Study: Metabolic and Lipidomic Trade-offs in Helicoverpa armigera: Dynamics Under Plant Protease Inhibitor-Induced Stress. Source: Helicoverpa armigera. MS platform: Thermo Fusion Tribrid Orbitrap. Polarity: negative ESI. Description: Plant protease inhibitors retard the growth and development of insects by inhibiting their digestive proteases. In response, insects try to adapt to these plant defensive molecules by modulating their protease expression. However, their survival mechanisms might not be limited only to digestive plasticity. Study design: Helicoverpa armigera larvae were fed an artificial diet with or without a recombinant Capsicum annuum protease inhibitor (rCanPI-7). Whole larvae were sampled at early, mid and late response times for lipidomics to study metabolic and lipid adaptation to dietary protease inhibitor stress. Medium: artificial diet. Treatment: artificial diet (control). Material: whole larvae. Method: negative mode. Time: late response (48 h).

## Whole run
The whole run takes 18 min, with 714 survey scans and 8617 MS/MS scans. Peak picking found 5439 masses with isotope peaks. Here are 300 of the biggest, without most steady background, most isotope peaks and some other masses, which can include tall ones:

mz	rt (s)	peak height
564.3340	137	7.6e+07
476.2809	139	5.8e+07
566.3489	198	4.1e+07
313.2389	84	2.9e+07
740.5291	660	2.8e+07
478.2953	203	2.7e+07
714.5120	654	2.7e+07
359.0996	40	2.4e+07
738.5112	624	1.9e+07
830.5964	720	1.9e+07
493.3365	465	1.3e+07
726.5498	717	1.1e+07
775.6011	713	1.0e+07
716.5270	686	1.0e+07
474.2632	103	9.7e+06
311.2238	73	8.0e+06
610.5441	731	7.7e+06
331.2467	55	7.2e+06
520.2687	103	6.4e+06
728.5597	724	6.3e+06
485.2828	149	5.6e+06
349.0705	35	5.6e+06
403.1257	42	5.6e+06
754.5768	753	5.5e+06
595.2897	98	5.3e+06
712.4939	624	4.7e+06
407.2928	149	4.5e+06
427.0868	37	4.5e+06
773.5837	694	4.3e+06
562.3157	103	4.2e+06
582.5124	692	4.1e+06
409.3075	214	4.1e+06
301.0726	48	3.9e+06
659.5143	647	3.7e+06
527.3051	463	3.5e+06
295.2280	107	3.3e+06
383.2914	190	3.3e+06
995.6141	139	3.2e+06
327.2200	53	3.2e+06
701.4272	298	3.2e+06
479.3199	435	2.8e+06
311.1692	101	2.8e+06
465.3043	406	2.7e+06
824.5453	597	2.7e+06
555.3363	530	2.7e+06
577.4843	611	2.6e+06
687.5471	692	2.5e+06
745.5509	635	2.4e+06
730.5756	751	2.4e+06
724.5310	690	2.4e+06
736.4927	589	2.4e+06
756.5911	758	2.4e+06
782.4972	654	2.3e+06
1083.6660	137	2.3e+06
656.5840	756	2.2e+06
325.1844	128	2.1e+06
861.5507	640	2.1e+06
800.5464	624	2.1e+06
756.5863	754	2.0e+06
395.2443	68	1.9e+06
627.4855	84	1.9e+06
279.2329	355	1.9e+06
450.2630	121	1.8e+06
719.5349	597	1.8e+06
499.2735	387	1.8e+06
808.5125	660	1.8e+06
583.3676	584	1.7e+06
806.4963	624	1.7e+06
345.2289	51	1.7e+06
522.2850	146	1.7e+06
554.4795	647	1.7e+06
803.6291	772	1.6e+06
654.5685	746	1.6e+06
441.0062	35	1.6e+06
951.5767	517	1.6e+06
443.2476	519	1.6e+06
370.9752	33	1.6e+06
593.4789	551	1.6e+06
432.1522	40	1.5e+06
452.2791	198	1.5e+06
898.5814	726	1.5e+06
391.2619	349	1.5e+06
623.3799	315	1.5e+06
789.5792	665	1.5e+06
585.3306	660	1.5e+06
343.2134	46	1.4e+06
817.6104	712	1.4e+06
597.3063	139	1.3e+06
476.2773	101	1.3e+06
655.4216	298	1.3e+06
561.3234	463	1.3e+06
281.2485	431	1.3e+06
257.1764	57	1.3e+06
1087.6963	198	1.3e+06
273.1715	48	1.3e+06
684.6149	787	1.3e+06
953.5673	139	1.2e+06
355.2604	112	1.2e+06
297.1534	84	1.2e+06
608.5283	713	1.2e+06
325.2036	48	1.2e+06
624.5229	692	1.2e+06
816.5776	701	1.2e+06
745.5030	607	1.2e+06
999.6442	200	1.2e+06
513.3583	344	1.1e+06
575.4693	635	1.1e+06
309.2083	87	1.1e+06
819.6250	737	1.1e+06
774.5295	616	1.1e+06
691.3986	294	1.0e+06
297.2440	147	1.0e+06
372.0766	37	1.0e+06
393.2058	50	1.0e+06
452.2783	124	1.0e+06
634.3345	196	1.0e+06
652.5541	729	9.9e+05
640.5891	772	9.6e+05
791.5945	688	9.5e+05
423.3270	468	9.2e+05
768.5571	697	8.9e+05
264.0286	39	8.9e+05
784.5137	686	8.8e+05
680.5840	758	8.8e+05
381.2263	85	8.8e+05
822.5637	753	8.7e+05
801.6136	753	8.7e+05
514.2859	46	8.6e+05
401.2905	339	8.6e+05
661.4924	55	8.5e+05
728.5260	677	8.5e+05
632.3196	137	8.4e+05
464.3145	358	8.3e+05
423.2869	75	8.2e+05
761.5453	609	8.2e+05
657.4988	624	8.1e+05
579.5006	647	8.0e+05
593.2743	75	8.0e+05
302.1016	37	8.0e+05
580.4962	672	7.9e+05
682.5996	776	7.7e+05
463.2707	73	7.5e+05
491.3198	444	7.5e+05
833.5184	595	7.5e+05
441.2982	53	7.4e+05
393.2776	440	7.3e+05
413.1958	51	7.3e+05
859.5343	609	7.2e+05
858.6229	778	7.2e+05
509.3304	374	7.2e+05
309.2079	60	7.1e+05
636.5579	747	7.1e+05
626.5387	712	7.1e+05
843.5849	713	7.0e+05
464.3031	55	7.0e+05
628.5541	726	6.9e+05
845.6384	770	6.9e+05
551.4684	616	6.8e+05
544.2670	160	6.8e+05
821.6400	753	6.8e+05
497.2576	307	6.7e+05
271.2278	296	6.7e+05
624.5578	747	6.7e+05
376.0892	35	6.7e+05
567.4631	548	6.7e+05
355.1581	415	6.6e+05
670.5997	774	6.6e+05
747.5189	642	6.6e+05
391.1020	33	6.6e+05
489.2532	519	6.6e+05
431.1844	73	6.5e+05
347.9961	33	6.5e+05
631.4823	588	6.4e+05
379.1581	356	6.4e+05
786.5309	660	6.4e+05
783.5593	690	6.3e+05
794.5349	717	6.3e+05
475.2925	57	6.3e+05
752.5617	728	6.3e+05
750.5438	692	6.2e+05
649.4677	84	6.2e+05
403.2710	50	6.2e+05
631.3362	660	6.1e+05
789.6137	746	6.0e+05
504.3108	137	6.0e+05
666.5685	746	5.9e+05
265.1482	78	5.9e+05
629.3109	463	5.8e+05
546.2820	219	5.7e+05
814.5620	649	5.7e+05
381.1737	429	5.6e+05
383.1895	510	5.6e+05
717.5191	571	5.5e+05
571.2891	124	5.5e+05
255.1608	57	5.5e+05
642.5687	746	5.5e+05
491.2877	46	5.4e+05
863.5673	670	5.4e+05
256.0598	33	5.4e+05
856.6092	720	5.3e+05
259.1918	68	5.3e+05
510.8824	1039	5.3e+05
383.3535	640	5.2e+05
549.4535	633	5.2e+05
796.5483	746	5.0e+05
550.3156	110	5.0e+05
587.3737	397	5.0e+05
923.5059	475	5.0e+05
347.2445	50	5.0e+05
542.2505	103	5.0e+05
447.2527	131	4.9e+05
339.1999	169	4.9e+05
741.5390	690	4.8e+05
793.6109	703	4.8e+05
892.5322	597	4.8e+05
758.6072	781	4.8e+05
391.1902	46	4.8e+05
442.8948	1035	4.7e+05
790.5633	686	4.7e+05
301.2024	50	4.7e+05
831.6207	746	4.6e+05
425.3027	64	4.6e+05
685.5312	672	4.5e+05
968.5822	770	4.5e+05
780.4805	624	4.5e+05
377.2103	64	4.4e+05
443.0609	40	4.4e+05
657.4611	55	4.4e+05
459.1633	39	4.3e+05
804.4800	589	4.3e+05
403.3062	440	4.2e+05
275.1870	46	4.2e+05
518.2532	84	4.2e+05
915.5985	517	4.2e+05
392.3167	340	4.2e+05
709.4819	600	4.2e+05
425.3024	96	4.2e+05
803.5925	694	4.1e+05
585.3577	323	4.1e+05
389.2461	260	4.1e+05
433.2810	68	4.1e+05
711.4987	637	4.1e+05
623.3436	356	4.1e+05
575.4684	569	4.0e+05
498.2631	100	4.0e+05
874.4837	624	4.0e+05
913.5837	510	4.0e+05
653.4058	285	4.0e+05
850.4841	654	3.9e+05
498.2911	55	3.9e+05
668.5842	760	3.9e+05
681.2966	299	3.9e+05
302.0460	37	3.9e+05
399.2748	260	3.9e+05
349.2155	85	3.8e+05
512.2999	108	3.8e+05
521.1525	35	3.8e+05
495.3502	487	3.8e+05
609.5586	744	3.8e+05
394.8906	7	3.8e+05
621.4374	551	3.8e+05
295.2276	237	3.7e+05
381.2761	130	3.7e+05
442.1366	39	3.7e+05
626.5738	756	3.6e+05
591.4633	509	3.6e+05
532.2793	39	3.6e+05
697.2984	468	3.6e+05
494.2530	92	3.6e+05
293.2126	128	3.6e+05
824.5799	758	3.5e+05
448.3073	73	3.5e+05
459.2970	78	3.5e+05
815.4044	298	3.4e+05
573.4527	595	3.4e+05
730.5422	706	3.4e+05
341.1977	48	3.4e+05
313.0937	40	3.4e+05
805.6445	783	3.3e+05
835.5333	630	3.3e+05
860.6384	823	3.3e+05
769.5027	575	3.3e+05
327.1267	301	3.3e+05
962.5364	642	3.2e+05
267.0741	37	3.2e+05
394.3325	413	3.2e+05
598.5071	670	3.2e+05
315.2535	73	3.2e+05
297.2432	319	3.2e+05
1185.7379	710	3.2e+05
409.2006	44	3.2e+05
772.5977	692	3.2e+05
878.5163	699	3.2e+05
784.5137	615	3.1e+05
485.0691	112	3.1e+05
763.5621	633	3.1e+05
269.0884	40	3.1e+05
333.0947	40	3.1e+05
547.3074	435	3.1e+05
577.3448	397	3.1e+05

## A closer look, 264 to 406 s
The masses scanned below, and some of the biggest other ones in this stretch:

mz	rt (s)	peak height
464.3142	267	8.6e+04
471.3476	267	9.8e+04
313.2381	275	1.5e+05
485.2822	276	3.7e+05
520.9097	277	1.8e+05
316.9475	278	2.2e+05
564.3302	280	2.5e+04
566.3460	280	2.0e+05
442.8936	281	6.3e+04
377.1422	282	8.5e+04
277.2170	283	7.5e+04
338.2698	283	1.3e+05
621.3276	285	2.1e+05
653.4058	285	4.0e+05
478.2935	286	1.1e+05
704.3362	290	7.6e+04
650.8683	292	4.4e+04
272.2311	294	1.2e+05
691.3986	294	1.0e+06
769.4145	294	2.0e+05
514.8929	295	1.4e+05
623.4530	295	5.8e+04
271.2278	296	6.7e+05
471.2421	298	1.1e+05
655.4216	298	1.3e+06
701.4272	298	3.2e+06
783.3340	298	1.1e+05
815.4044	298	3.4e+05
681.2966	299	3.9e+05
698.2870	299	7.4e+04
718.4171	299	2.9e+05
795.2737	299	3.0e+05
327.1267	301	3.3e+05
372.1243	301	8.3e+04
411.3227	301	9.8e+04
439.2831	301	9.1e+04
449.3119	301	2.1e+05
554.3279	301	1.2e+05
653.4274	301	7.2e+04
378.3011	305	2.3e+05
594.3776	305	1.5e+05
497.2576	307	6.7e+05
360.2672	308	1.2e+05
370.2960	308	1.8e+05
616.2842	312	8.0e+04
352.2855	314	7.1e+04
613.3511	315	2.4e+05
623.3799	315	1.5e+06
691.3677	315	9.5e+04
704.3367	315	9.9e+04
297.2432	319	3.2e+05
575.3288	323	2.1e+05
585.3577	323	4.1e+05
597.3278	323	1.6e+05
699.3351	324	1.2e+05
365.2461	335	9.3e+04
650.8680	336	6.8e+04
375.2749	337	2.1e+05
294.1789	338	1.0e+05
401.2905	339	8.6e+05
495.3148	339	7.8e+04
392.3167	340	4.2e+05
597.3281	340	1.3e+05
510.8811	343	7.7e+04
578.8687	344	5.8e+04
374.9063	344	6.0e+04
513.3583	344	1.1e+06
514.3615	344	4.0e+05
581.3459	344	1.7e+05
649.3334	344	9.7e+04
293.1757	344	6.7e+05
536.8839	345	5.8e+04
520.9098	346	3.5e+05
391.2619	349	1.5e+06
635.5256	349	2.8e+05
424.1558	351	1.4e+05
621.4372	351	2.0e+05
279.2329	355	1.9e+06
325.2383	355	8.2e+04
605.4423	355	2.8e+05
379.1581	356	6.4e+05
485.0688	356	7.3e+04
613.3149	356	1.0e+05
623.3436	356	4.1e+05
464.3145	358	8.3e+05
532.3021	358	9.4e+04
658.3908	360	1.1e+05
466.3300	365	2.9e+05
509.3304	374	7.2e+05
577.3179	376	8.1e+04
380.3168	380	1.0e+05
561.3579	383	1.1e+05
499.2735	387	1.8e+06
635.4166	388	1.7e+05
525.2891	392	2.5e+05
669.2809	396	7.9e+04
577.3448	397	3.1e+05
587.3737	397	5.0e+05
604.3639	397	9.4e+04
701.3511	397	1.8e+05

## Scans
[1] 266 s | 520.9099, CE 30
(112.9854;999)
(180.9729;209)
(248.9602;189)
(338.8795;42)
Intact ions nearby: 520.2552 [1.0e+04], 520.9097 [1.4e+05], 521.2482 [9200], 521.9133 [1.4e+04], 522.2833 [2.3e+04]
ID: Reads as inorganic or metal-containing ion.

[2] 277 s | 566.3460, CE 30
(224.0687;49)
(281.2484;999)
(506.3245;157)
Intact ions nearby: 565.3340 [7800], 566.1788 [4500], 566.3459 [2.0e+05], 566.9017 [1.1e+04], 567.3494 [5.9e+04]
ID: LPC 18:1, C26H52NO7P, [M+HCOO]-; lysophosphatidylcholine by its class-specific fragments. Double-bond position and branching are not determined.
Peak formulas, by exact mass:
- 224.0687: C7H15NO5P-
- 281.2484: C18H33O2-
- 506.3245: C25H49NO7P- (loss of C2H4O2)

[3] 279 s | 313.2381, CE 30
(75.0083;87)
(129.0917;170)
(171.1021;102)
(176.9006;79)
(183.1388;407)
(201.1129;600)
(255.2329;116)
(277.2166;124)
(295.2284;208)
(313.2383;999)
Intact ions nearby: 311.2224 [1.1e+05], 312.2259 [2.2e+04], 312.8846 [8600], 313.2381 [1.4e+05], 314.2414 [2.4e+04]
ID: C18H33O4-; most likely C18H34O4 as [M-H]-. No structure assigned. Class: Fatty Acyls.
Peak formulas, by exact mass:
- 75.0083: C2H3O3-
- 129.0917: C7H13O2- (loss of C11H20O2)
- 171.1021: C9H15O3- (loss of C9H18O)
- 183.1388: C11H19O2- (loss of C7H14O2)
- 201.1129: C10H17O4- (loss of C8H16)
- 255.2329: C16H31O2- (loss of C2H2O2)
- 277.2166: C18H29O2- (loss of 2 H2O)
- 295.2284: C18H31O3- (loss of H2O)
- 313.2383: precursor

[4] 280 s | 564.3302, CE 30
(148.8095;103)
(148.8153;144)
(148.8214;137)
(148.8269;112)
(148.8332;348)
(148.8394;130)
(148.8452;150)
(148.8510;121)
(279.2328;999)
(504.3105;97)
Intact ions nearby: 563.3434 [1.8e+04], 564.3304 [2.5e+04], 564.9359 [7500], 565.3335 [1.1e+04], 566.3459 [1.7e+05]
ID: Lipid: LPC 18:2 (C26H50NO7P, [M+HCOO]-).
Peak formulas, by exact mass:
- 279.2328: C18H31O2-
- 504.3105: C25H47NO7P- (loss of C2H4O2)

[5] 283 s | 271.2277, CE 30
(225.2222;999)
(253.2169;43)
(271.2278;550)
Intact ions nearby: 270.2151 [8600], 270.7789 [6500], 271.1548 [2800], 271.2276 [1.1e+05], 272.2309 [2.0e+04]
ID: Ion formula C16H31O3-; adduct and structure open.
Peak formulas, by exact mass:
- 225.2222: C15H29O- (loss of CH2O2)
- 253.2169: C16H29O2- (loss of H2O)
- 271.2278: precursor

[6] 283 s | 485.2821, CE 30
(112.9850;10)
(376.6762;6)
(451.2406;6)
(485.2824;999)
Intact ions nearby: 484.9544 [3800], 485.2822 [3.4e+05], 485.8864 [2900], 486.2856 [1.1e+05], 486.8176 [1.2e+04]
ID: Best ion formula, uncertain: C36H37O-. Possibly formed in the source.

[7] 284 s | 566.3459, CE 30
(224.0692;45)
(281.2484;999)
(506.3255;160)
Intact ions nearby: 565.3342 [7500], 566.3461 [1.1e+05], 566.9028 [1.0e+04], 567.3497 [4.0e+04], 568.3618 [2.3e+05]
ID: Lipid: LPC 18:1 (C26H52NO7P, [M+HCOO]-).
Peak formulas, by exact mass:
- 224.0692: C7H15NO5P-
- 281.2484: C18H33O2-
- 506.3255: C25H49NO7P- (loss of C2H4O2)

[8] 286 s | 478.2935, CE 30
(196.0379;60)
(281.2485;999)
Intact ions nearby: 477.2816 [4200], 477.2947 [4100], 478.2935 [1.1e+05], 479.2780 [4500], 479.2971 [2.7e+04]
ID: LPE 18:1, C23H46NO7P, [M-H]-; lysophosphatidylethanolamine by its class-specific fragments.
Peak formulas, by exact mass:
- 196.0379: C5H11NO5P-
- 281.2485: C18H33O2- (loss of C5H12NO5P)

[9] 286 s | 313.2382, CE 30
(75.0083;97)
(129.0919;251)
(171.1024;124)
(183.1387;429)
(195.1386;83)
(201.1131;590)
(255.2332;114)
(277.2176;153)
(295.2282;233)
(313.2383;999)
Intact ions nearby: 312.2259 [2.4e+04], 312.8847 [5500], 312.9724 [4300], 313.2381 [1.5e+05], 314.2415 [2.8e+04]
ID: C18H33O4-; most likely C18H34O4 as [M-H]-. No structure assigned. Class: Fatty Acyls.
Peak formulas, by exact mass:
- 75.0083: C2H3O3-
- 129.0919: C7H13O2- (loss of C11H20O2)
- 171.1024: C9H15O3- (loss of C9H18O)
- 183.1387: C11H19O2- (loss of C7H14O2)
- 195.1386: C12H19O2- (loss of C6H14O2)
- 201.1131: C10H17O4- (loss of C8H16)
- 255.2332: C16H31O2- (loss of C2H2O2)
- 277.2176: C18H29O2- (loss of 2 H2O)
- 295.2282: C18H31O3- (loss of H2O)
- 313.2383: precursor

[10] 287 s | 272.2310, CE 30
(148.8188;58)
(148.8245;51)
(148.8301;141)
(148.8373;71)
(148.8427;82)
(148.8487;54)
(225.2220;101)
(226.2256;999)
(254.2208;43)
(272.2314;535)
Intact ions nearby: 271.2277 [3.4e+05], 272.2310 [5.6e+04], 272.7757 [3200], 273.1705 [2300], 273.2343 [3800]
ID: Best ion formula, uncertain: C16H31O3-. What was isolated is the M+1 isotope of that ion.

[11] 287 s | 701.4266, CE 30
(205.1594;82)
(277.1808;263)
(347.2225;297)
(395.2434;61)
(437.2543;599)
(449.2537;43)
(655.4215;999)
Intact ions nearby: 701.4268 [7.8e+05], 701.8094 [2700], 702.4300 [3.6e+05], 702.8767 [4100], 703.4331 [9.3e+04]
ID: Ion formula C40H61O10-; adduct and structure open.
Peak formulas, by exact mass:
- 205.1594: C14H21O-
- 277.1808: C17H25O3-
- 347.2225: C21H31O4-
- 395.2434: C22H35O6-
- 437.2543: C24H37O7-
- 449.2537: C25H37O7-
- 655.4215: C39H59O8- (loss of CH2O2)

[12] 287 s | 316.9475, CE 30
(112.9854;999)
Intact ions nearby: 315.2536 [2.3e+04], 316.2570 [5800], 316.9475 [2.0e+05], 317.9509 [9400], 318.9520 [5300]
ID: Reads as inorganic or metal-containing ion. This scan alone may not settle the call.

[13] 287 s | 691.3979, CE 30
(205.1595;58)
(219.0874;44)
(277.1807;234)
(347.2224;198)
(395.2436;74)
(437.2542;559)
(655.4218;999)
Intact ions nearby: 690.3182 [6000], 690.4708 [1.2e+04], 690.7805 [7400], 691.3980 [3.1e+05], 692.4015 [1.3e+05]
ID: Elutes with scan 11, and together they fit one molecule, C39H60O8, as [M+HCOO]- there and [M+Cl]- here. So this ion is probably C39H60ClO8-.
Candidates for C39H60O8 [M+Cl]-, with the chance of each:
- CC(C)(C)c1cc(CCC(=O)OCC(CO)(CO)COC(=O)CCc2cc(C(C)(C)C)c(O)c(C(C)(C)C)c2)cc(C(C)(C)C)c1O (0.50)
- CC(C)(C)c1cc(CCC(=O)OCOCCCOCOC(=O)CCc2cc(C(C)(C)C)c(O)c(C(C)(C)C)c2)cc(C(C)(C)C)c1O (0.03)
- CC(COCOC(=O)CCc1cc(C(C)(C)C)c(O)c(C(C)(C)C)c1)OCOC(=O)CCc1cc(C(C)(C)C)c(O)c(C(C)(C)C)c1 (0.03)
- something else (0.44)
Peak formulas, by exact mass:
- 205.1595: C14H21O-
- 219.0874: C9H15O6-
- 277.1807: C17H25O3-
- 347.2224: C21H31O4-
- 395.2436: C22H35O6-
- 437.2542: C24H37O7-
- 655.4218: C39H59O8- (loss of HCl)

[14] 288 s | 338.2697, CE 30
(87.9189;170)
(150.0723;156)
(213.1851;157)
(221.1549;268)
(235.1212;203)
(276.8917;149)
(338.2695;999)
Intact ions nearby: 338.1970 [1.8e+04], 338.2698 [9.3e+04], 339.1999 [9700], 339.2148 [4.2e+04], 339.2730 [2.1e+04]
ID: Best ion formula, uncertain: C20H36NO3-.

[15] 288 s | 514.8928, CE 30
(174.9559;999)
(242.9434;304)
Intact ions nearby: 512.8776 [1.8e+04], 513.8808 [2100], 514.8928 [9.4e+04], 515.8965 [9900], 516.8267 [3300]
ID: Reads as inorganic or metal-containing ion.

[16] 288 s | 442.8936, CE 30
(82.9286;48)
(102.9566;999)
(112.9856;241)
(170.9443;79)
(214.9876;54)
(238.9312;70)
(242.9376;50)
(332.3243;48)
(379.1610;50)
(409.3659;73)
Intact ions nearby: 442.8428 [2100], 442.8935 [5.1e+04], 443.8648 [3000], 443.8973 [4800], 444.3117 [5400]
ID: Reads as inorganic or metal-containing ion.

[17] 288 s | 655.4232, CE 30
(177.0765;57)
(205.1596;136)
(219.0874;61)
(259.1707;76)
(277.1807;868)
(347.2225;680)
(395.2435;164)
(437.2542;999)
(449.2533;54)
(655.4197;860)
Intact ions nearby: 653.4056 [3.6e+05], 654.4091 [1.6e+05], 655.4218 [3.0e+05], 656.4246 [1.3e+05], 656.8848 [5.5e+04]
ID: Appears at about the same time as scan 13, and together they fit one molecule, C39H60O8, as [M+Cl]- there and [M-H]- here. The ion is then C39H59O8-.
Candidates for C39H60O8 [M-H]-, with the chance of each:
- CC(C)(C)c1cc(CCC(=O)OCC(CO)(CO)COC(=O)CCc2cc(C(C)(C)C)c(O)c(C(C)(C)C)c2)cc(C(C)(C)C)c1O (0.55)
- something else (0.45)
Peak formulas, by exact mass:
- 177.0765: C7H13O5-
- 205.1596: C14H21O-
- 219.0874: C9H15O6-
- 259.1707: C17H23O2-
- 277.1807: C17H25O3-
- 347.2225: C21H31O4-
- 395.2435: C22H35O6-
- 437.2542: C24H37O7-
- 449.2533: C25H37O7-
- 655.4197: precursor

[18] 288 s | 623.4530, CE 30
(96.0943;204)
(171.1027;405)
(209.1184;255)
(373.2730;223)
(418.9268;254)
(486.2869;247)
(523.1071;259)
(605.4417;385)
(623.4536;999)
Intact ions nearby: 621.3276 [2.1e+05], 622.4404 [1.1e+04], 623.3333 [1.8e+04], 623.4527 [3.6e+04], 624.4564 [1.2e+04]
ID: Best ion formula, uncertain: C36H63O8-.
Candidates for C36H64O8 [M-H]-, with the chance of each:
- CCCCCCCCCCC(O)C1CCC(C2CCC(C(O)CCCCC(O)CCCCC(O)CC3=CC(C)OC3=O)O2)O1 (0.12)
- CCCCCCCCCCCCCCC(O)C1CC(O)C(C2CCC(CCCCCC(O)CC3=CC(C)OC3=O)OCO2)O1 (0.03)
- CCC(CC(C)CC(C)C(O)C=CCC(O)CCC(O)C1CCCCO1)C(=O)C(C)CC(C)C1OC(CC(=O)O)CCC1C (0.03)
- something else (0.82)
Peak formulas, by exact mass:
- 171.1027: C9H15O3-
- 209.1184: C12H17O3-
- 373.2730: C24H37O3-
- 605.4417: C36H61O7- (loss of H2O)
- 623.4536: precursor

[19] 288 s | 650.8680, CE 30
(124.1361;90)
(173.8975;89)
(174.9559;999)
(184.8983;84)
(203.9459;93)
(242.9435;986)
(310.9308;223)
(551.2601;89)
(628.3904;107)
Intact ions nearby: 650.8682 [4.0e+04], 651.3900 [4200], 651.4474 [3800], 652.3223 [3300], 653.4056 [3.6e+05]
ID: Reads as inorganic or metal-containing ion. This scan alone may not settle the call.

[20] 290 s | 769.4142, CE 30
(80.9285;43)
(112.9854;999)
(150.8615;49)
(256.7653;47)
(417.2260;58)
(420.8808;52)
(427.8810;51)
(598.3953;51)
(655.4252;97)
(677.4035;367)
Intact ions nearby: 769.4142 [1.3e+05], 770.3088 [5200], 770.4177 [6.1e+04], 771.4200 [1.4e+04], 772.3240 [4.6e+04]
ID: Appears at about the same time as scan 13, and together they fit one molecule, C39H60O8, as [M+Cl]- there and [M+CF3COO]- here. That would make the ion C41H60F3O10-.
Peak formulas, by exact mass:
- 112.9854: C2F3O2-

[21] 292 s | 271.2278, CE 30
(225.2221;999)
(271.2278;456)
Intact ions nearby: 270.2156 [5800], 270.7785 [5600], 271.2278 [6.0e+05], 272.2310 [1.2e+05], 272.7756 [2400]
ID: Ion formula C16H31O3-; adduct and structure open. Class: Fatty Acyls.
Peak formulas, by exact mass:
- 225.2221: C15H29O- (loss of CH2O2)
- 271.2278: precursor

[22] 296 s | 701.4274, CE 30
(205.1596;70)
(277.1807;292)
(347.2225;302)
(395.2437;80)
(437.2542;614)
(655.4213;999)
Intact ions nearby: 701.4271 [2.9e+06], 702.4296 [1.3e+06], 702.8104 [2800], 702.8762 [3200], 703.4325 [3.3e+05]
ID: Comes out with scan 13, and the two masses fit one molecule, C39H60O8, as [M+Cl]- there and [M+HCOO]- here. So this ion is probably C40H61O10-.
Peak formulas, by exact mass:
- 205.1596: C14H21O-
- 277.1807: C17H25O3-
- 347.2225: C21H31O4-
- 395.2437: C22H35O6-
- 437.2542: C24H37O7-
- 655.4213: C39H59O8- (loss of CH2O2)

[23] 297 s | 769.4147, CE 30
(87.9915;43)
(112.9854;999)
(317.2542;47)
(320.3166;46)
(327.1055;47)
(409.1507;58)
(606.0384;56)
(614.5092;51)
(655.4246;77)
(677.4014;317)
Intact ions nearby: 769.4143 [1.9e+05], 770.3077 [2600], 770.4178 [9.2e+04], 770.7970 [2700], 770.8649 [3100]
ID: Appears at about the same time as scan 13, and together they fit one molecule, C39H60O8, as [M+Cl]- there and [M+CF3COO]- here. The ion is then C41H60F3O10-.
Peak formulas, by exact mass:
- 112.9854: C2F3O2-

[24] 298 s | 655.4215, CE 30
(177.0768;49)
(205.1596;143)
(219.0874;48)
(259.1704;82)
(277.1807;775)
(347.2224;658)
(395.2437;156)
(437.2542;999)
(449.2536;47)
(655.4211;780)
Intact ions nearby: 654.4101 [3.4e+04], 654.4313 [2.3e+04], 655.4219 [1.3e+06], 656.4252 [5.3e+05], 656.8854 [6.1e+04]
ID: Comes out with scan 13, and together they fit one molecule, C39H60O8, as [M+Cl]- there and [M-H]- here. That would make the ion C39H59O8-.
Candidates for C39H60O8 [M-H]-, with the chance of each:
- CC(C)(C)c1cc(CCC(=O)OCC(CO)(CO)COC(=O)CCc2cc(C(C)(C)C)c(O)c(C(C)(C)C)c2)cc(C(C)(C)C)c1O (0.55)
- something else (0.45)
Peak formulas, by exact mass:
- 177.0768: C7H13O5-
- 205.1596: C14H21O-
- 219.0874: C9H15O6-
- 259.1704: C17H23O2-
- 277.1807: C17H25O3-
- 347.2224: C21H31O4-
- 395.2437: C22H35O6-
- 437.2542: C24H37O7-
- 449.2536: C25H37O7-
- 655.4211: precursor

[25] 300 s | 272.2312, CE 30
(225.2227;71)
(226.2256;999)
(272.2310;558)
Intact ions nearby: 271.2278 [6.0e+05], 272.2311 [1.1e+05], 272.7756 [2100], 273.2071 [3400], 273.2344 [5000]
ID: Ion formula C16H31O3-; adduct and structure open. What was isolated is the M+1 isotope of that ion.

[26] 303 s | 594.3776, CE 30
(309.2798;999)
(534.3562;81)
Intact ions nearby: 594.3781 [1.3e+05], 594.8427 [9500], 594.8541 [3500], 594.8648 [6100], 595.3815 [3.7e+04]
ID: [M+HCOO]- of LPC 20:1, C28H56NO7P (rule-based lipid annotation).
Peak formulas, by exact mass:
- 309.2798: C20H37O2-
- 534.3562: C27H53NO7P- (loss of C2H4O2)

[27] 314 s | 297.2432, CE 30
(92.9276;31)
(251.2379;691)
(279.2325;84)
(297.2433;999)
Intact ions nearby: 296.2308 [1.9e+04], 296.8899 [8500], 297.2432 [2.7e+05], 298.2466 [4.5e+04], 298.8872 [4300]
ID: Ion formula C18H33O3-; adduct and structure open. Class: Fatty Acyls. Possibly formed in the source.
Peak formulas, by exact mass:
- 251.2379: C17H31O- (loss of CH2O2)
- 279.2325: C18H31O2- (loss of H2O)
- 297.2433: precursor

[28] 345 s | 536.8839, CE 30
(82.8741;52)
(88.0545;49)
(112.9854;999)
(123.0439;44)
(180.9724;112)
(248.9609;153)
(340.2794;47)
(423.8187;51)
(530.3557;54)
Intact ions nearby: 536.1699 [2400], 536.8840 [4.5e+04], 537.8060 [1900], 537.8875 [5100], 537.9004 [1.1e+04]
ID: Reads as inorganic or metal-containing ion.

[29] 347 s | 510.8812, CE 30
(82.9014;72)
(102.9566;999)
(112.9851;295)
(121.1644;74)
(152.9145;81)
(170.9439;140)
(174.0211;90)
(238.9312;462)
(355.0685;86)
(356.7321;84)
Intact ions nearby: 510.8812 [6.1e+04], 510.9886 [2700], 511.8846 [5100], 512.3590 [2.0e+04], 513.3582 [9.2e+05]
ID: Reads as inorganic or metal-containing ion.

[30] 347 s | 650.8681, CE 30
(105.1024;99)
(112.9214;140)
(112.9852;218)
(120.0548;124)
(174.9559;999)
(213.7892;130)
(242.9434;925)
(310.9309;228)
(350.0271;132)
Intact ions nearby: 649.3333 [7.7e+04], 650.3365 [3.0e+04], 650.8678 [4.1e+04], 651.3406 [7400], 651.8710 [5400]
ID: Reads as inorganic or metal-containing ion. This scan alone may not settle the call.

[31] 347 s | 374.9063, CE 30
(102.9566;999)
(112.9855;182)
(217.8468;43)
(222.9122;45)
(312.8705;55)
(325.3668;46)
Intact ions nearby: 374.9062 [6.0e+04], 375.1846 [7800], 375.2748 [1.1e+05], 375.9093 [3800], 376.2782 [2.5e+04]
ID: Reads as inorganic or metal-containing ion. The spectrum may be mixed.

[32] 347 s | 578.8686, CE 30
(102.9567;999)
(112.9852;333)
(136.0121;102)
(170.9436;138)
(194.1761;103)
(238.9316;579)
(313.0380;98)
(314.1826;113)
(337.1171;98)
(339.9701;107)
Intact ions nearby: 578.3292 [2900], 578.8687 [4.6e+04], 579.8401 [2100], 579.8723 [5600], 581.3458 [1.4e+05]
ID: Reads as inorganic or metal-containing ion.

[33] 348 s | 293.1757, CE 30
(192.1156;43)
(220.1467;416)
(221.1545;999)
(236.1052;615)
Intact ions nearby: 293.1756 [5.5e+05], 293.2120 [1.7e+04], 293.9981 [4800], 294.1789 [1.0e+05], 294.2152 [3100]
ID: Tentative formulas, best first: C17H25O4-, score 0.89. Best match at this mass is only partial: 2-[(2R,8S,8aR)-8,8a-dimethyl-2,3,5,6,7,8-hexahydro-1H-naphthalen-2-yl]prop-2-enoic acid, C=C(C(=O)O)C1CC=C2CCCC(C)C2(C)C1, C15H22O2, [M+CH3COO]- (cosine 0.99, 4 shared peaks).

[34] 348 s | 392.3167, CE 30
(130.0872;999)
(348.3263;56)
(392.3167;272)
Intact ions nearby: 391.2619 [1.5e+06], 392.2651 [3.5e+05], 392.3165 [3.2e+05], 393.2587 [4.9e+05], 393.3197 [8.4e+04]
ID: Likely the lipid FA 18:2 amide of leucine (C24H43NO3, [M-H]-). The spectrum may be mixed.
Peak formulas, by exact mass:
- 130.0872: C6H12NO2-
- 348.3263: C23H42NO- (loss of CO2)
- 392.3167: precursor

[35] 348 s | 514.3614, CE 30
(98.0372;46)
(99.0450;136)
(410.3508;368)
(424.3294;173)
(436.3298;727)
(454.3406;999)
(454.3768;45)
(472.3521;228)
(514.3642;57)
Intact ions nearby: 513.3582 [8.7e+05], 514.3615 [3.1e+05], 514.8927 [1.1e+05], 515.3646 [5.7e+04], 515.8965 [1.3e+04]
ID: Best ion formula, uncertain: C32H49O5-. What was isolated is the M+1 isotope of that ion.

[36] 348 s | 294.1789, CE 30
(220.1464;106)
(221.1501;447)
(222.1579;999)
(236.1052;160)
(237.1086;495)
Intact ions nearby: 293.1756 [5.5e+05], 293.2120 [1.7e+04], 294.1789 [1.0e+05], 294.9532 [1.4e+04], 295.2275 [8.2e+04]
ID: Ion formula C17H25O4-; adduct and structure open. What was isolated is the M+1 isotope of that ion.

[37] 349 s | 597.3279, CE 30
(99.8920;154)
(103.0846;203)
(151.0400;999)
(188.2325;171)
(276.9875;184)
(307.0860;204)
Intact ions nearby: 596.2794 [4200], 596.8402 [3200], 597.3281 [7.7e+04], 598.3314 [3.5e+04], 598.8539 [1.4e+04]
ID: Best ion formula, uncertain: C31H49O11-. This scan alone may not settle the call.
Peak formulas, by exact mass:
- 151.0400: C8H7O3-

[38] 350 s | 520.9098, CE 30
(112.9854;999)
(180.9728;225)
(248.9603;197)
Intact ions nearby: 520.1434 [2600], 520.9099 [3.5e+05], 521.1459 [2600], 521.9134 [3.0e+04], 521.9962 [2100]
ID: Reads as inorganic or metal-containing ion.

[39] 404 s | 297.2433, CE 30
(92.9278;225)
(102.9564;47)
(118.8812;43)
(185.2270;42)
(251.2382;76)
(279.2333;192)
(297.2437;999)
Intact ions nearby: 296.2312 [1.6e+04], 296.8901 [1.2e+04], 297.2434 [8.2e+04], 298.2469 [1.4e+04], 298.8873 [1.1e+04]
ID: Best ion formula, uncertain: C18H33O3-. Possibly formed in the source.

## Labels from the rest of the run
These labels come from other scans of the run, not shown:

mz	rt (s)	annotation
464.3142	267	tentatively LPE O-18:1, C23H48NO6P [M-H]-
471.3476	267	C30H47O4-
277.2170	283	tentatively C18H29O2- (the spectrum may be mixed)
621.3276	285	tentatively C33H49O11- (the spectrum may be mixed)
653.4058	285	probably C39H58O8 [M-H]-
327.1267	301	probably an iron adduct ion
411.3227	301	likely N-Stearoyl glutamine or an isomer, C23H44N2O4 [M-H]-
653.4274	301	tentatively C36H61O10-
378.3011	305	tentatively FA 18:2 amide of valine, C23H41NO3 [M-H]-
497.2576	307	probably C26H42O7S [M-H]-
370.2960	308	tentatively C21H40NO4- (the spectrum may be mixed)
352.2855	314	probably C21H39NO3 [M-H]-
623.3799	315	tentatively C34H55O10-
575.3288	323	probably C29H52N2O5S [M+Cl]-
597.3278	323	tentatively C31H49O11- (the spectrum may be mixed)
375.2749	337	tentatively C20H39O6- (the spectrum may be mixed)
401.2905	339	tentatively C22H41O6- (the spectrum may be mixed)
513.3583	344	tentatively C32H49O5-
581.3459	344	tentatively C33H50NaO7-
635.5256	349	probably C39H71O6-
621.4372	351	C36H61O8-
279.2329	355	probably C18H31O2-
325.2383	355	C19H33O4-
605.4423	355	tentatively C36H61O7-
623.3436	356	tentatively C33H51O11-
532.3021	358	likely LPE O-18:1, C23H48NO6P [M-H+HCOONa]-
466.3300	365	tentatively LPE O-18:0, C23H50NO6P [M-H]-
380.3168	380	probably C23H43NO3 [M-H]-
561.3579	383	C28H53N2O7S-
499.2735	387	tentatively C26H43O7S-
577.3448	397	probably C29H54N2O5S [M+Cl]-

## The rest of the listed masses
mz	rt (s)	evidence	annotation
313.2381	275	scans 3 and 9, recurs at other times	probably C18H34O4 [M-H]- (perhaps background, or a peak's tail)
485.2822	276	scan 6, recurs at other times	tentatively C36H37O- (perhaps background, or a peak's tail)
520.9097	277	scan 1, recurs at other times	probably an inorganic or metal-containing ion (perhaps background, or a peak's tail)
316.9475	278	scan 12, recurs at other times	probably an inorganic or metal-containing ion (perhaps background, or a peak's tail)
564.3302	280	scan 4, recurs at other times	LPC 18:2, C26H50NO7P [M+HCOO]- (perhaps background, or a peak's tail)
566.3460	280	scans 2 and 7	LPC 18:1, C26H52NO7P [M+HCOO]-
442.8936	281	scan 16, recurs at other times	probably an inorganic or metal-containing ion (perhaps background, or a peak's tail)
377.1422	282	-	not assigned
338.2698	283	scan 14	tentatively C20H36NO3-
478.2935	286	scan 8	LPE 18:1, C23H46NO7P [M-H]-
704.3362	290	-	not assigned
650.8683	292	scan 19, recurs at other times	probably an inorganic or metal-containing ion (perhaps background, or a peak's tail)
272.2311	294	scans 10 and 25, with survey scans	probably an isotope peak of 271.2278
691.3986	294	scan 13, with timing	probably [M+Cl]- of the molecule that gives 655.4216 (C39H60O8)
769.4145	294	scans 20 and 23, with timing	probably [M+CF3COO]- of the molecule that gives 655.4216 (C39H60O8)
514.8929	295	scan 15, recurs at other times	probably an inorganic or metal-containing ion (perhaps background, or a peak's tail)
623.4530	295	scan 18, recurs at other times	tentatively C36H63O8- (perhaps background, or a peak's tail)
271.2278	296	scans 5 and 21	C16H31O3-
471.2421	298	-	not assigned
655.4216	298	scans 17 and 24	probably C39H60O8 [M-H]-
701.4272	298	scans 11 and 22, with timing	probably [M+HCOO]- of the molecule that gives 655.4216 (C39H60O8)
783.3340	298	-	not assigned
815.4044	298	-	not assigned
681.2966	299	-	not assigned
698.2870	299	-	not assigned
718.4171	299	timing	probably [M+NO3]- of the molecule that gives 655.4216 (C39H60O8)
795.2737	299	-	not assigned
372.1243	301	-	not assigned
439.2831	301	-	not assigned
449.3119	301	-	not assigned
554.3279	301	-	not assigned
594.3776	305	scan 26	LPC 20:1, C28H56NO7P [M+HCOO]-
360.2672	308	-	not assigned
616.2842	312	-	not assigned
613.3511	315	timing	probably [M+Cl]- of the molecule that gives 623.3799 (tentatively C33H54O8)
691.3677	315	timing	probably [M+HCOO+HCOONa]- of the molecule that gives 623.3799 (tentatively C33H54O8)
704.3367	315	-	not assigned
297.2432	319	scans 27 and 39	C18H33O3-
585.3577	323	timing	probably [M+HCOO]- of the molecule that gives 575.3288 (C29H52N2O5S)
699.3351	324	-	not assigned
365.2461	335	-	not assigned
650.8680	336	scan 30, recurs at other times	probably an inorganic or metal-containing ion (perhaps background, or a peak's tail)
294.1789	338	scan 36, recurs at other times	perhaps an isotope peak of C17H25O4- (perhaps background, or a peak's tail)
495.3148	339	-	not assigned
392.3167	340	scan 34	likely FA 18:2 amide of leucine, C24H43NO3 [M-H]- (the spectrum may be mixed)
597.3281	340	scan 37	tentatively C31H49O11-
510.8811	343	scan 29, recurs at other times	probably an inorganic or metal-containing ion (perhaps background, or a peak's tail)
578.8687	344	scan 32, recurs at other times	probably an inorganic or metal-containing ion (perhaps background, or a peak's tail)
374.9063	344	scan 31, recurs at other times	probably an inorganic or metal-containing ion (perhaps background, or a peak's tail)
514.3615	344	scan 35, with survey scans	probably an isotope peak of 513.3583
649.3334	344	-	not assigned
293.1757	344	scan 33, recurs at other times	not assigned (perhaps background, or a peak's tail)
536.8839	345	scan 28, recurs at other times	probably an inorganic or metal-containing ion (perhaps background, or a peak's tail)
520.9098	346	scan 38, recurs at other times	probably an inorganic or metal-containing ion (perhaps background, or a peak's tail)
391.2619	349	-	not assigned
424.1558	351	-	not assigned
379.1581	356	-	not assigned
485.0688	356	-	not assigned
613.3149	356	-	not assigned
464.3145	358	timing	probably [M-H]- of the molecule that gives 532.3021 (likely LPE O-18:1)
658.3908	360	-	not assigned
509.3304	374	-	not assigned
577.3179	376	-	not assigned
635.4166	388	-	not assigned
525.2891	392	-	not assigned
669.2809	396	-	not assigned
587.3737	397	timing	probably [M+HCOO]- of the molecule that gives 577.3448 (C29H54N2O5S)
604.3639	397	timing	probably [M+NO3]- of the molecule that gives 577.3448 (C29H54N2O5S)
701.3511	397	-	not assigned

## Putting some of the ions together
- At 298 s, 5 masses probably come from one molecule, C39H60O8: 655.4216 [M-H]-, 701.4272 [M+HCOO]-, 691.3986 [M+Cl]-, 718.4171 [M+NO3]- and 769.4145 [M+CF3COO]-.
- At 315 s, 3 masses probably come from one molecule, C33H54O8: 623.3799 [M+HCOO]-, 613.3511 [M+Cl]- and 691.3677 [M+HCOO+HCOONa]-.
- At 323 s, 2 masses probably come from one molecule, C29H52N2O5S: 575.3288 [M+Cl]- and 585.3577 [M+HCOO]-.
- At 358 s, 2 masses probably come from one molecule, likely LPE O-18:1 (C23H48NO6P): 532.3021 [M-H+HCOONa]- and 464.3145 [M-H]-.
- At 397 s, 3 masses probably come from one molecule, C29H54N2O5S: 577.3448 [M+Cl]-, 587.3737 [M+HCOO]- and 604.3639 [M+NO3]-.